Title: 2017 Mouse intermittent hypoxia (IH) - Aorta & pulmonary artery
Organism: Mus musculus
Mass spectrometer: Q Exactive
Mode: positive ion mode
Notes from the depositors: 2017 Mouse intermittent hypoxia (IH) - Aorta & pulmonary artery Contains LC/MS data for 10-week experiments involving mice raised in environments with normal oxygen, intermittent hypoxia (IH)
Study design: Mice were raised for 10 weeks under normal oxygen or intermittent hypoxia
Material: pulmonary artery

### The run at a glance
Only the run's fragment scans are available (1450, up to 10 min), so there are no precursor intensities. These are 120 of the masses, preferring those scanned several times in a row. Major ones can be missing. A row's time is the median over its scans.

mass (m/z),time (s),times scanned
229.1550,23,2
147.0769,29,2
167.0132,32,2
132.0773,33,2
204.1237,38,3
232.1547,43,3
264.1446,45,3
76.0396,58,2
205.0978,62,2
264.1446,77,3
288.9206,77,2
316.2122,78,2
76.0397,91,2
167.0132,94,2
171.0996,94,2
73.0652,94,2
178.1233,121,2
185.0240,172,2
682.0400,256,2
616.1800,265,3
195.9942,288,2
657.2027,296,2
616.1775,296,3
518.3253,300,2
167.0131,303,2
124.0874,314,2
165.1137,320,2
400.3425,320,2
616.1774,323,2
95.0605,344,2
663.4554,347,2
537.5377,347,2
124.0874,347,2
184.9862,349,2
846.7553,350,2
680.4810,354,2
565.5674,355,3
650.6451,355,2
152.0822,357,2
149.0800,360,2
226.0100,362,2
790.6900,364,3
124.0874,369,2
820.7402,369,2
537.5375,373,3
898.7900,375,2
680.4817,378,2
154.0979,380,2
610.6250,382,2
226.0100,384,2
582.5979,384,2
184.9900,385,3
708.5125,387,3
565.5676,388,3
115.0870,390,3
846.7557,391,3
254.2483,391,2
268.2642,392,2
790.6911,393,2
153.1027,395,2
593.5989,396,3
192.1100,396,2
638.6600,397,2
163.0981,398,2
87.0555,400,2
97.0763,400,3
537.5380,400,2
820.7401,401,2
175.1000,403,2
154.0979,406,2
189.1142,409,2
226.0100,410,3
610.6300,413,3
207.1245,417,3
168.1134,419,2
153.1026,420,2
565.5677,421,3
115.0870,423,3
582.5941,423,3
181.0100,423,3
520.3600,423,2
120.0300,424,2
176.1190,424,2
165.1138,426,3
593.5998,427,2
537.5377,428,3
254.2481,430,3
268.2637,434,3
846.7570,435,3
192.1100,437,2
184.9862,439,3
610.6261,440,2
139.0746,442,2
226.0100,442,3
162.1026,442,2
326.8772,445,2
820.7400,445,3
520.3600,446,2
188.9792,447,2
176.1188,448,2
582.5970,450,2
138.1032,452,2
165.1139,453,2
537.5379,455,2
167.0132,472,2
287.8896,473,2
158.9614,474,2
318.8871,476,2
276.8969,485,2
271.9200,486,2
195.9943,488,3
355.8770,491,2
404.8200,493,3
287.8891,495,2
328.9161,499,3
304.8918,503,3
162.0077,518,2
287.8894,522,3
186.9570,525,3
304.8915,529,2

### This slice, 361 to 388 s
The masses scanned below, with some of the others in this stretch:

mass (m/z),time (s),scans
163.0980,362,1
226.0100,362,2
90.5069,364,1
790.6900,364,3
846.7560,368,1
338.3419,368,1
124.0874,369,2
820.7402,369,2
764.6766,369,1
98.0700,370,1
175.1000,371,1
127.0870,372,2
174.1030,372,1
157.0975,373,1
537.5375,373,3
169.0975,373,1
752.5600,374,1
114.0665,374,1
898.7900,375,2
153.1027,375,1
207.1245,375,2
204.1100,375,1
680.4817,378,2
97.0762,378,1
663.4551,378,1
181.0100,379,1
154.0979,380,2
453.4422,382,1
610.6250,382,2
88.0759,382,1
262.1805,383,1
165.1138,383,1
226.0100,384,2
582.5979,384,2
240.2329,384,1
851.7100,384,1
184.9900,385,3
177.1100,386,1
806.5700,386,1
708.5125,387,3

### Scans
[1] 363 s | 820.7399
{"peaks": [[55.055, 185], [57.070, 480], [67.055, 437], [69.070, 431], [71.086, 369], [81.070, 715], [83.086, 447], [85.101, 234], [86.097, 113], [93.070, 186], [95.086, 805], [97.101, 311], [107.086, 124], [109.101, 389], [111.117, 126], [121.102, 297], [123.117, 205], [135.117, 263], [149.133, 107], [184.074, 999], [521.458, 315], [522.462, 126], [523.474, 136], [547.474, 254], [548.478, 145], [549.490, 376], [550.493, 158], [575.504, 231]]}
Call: Fragments: 95.086 C7H11+, 83.086 C6H11+, 81.070 C6H9+, 69.070 C5H9+, 67.055 C5H7+, 57.070 C4H9+. Formula only (level 4): ion C51H98NO6+; adduct uncertain.

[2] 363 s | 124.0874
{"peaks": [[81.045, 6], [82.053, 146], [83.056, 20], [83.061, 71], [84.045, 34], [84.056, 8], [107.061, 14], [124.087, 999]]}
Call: Peaks explained: 107.061 C6H7N2+, 83.061 C4H7N2+. The ion is C6H10N3+.

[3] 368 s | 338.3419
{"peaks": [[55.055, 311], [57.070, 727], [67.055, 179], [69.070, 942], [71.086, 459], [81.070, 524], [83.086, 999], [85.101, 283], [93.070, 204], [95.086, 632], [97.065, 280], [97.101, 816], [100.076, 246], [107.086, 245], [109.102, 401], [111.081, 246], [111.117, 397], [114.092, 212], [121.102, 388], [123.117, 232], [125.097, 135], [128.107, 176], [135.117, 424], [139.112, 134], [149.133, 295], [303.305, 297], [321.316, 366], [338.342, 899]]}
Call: Assigned ions: 83.086 C6H11+, 69.070 C5H9+. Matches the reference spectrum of FA 22:1 amide: C22H43NO, ion [M+H]+. Compound class: fatty acid amide.

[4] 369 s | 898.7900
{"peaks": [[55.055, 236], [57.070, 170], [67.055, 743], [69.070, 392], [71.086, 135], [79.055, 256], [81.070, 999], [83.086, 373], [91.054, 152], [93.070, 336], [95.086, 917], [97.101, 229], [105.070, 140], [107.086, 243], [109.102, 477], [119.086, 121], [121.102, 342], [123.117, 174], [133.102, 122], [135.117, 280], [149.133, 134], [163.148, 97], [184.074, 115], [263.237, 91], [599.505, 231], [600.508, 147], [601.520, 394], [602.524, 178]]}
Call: Assigned ions: 95.086 C7H11+, 81.070 C6H9+. Level 3: TG 54:5 | C57H100O6 | [M+NH4]+. Only the total of carbons and double bonds is known.

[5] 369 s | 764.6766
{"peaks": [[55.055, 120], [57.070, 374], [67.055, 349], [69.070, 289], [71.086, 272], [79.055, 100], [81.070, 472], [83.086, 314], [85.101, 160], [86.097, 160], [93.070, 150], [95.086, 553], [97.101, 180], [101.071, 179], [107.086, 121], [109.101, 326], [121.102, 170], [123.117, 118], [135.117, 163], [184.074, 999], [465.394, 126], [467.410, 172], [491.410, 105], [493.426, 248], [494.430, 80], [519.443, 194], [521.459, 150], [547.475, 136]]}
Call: Fragment formulas: 95.086 C7H11+, 81.070 C6H9+. Precursor ion composition C47H90NO6+; no structure assigned.

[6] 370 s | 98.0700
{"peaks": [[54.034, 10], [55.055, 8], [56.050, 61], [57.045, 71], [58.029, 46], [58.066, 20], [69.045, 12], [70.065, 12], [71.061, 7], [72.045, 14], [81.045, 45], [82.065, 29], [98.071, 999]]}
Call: Assigned ions: 81.045 C4H5N2+, 57.045 C2H5N2+, 56.050 C3H6N+. The ion is C4H8N3+.

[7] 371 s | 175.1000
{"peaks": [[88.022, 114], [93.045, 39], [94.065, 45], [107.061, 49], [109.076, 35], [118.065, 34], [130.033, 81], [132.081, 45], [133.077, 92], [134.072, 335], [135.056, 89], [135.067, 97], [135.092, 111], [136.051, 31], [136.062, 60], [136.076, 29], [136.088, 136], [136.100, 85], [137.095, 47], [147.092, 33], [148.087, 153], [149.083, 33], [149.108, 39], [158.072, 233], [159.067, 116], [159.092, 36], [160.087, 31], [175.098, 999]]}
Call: Fragment formulas: 159.067 C8H7N4+, 158.072 C9H8N3+, 148.087 C8H10N3+, 136.088 C7H10N3+, 135.092 C8H11N2+, 134.072 C7H8N3+. The ion is C9H11N4+.

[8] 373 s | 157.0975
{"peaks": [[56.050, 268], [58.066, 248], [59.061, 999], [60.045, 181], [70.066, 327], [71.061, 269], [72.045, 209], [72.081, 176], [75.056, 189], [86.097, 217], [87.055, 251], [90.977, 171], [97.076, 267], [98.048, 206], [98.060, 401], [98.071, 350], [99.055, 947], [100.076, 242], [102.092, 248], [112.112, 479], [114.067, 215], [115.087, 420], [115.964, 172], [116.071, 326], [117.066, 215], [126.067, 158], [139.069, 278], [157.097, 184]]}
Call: Peaks explained: 115.087 C5H11N2O+, 99.055 C4H7N2O+, 98.060 C5H8NO+, 59.061 C2H7N2+. The ion is C7H13N2O2+.

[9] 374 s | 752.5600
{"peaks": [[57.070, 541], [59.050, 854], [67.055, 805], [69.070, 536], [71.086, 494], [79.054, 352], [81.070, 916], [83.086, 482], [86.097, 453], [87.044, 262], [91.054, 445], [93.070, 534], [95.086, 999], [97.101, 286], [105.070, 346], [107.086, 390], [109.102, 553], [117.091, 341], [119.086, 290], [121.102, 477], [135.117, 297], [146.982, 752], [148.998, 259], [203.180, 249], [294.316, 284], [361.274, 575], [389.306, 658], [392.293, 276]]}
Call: Peaks explained: 389.306 C25H41O3+, 361.274 C23H37O3+, 95.086 C7H11+, 81.070 C6H9+, 67.055 C5H7+, 59.050 C3H7O+. The ion is C43H79NO7P+. Likely class: Glycerophospholipids.

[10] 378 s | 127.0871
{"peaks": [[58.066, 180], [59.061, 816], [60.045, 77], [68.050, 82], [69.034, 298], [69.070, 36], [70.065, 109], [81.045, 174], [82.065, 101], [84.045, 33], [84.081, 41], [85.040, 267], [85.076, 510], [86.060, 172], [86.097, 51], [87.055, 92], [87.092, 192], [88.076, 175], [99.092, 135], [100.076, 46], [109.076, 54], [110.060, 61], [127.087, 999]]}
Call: Fragment formulas: 85.076 C4H9N2+, 69.034 C4H5O+, 59.061 C2H7N2+. The ion is C6H11N2O+.

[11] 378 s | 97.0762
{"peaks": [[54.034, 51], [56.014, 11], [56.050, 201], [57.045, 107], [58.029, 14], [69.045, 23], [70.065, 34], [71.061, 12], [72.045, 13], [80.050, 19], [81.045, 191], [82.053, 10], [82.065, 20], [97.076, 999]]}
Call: Assigned product ions: 81.045 C4H5N2+, 56.050 C3H6N+. The ion is C5H9N2+.

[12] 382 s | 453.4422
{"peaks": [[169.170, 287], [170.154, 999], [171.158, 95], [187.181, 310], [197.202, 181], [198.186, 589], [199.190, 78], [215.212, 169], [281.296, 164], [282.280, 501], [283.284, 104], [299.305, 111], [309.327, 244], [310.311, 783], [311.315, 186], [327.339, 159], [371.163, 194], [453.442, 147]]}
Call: Ion C28H57N2O2+, likely [M+H]+ of C28H56N2O2; structure open.
Structure candidates for C28H56N2O2 [M+H]+, most likely first:
0.48 N-[2-(octanoylamino)ethyl]octadecanamide, CCCCCCCCCCCCCCCCCC(=O)NCCNC(=O)CCCCCCC
0.03 CCCCCCCCCCCCCCCC(=O)NCCNC(=O)CCCCCCCCC (in silico)
0.49 none of these

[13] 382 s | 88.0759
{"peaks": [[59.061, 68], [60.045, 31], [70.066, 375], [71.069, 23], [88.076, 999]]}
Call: Fragment formulas: 70.066 C4H8N+, 60.045 C2H6NO+. Ion C4H10NO+, likely [M+H]+ of C4H9NO; structure open.

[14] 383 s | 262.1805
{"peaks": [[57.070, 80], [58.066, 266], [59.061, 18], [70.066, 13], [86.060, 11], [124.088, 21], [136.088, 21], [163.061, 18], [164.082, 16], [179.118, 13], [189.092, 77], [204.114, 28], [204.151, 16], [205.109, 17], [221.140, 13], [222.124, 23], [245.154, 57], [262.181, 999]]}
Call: Peaks explained: 58.066 C3H8N+, 57.070 C4H9+. The ion is C16H24NO2+.

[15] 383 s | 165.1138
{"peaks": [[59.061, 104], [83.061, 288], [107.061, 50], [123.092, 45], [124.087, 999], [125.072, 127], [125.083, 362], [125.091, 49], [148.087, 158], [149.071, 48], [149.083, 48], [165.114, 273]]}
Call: Fragment formulas: 148.087 C8H10N3+, 125.083 C5H9N4+, 124.087 C6H10N3+, 83.061 C4H7N2+. The ion is C8H13N4+.

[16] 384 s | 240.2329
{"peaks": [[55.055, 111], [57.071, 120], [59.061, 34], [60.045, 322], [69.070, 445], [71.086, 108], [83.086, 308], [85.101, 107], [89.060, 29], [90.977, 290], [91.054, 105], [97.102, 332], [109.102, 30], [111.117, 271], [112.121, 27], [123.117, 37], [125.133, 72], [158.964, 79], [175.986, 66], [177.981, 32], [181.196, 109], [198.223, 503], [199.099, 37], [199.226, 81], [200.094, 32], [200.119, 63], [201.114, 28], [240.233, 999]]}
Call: Fragments: 198.223 C13H28N+, 69.070 C5H9+. The ion is C15H30NO+.

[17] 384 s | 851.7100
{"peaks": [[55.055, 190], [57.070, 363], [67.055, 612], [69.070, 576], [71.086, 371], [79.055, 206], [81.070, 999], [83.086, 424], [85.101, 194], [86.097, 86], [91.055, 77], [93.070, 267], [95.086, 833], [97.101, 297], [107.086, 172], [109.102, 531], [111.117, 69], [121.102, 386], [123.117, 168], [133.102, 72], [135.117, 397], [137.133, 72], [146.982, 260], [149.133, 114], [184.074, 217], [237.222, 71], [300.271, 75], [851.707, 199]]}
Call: Fragment formulas: 95.086 C7H11+, 81.070 C6H9+. Ion C53H96NaO6+, likely [M+Na]+ of C53H96O6; structure open. Likely class: Glycerolipids.

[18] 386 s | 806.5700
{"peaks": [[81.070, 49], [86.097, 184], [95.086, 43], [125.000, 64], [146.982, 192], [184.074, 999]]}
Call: Peaks explained: 184.074 C5H15NO4P+, 125.000 C2H6O4P+, 86.097 C5H12N+. Lipid PC 38:6 (C46H80NO8P, [M+H]+); chains and positions are not fixed.

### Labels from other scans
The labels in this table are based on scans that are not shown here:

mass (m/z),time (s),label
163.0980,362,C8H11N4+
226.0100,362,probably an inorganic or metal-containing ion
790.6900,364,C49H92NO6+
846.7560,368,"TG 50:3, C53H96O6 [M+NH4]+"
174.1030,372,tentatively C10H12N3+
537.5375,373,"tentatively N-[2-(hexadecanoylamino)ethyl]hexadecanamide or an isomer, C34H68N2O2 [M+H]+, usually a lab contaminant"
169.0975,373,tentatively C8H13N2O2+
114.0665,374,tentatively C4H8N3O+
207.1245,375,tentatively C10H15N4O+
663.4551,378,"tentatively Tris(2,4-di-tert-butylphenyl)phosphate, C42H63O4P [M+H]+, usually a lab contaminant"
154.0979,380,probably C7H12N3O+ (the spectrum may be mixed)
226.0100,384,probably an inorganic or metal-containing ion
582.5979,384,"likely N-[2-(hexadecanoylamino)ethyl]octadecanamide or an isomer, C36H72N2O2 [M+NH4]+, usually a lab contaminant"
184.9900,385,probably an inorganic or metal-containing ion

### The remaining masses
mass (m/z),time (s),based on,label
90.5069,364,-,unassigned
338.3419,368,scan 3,"putatively FA 22:1 amide, C22H43NO [M+H]+, usually a lab contaminant"
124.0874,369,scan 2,C6H10N3+
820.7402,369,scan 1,C51H98NO6+
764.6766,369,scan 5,C47H90NO6+
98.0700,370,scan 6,C4H8N3+
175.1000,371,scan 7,C9H11N4+
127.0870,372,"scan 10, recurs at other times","C6H11N2O+ (perhaps background, or a peak's tail)"
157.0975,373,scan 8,C7H13N2O2+
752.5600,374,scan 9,C43H79NO7P+
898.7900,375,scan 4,"TG 54:5, C57H100O6 [M+NH4]+"
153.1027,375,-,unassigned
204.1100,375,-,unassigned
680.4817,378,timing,"probably [M+NH4]+ of the molecule that gives 663.4551 (tentatively Tris(2,4-di-tert-butylphenyl)phosphate), usually a lab contaminant"
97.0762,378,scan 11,C5H9N2+
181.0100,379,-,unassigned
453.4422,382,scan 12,probably C28H56N2O2 [M+H]+
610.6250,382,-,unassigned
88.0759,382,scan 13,probably C4H9NO [M+H]+
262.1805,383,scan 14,C16H24NO2+
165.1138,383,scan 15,C8H13N4+
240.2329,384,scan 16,C15H30NO+
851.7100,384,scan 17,probably C53H96O6 [M+Na]+
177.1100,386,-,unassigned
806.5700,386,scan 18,"PC 38:6, C46H80NO8P [M+H]+"
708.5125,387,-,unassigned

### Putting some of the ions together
- At 378 s, 2 masses probably come from one molecule, tentatively Tris(2,4-di-tert-butylphenyl)phosphate (C42H63O4P), usually a lab contaminant: 663.4551 [M+H]+ and 680.4817 [M+NH4]+.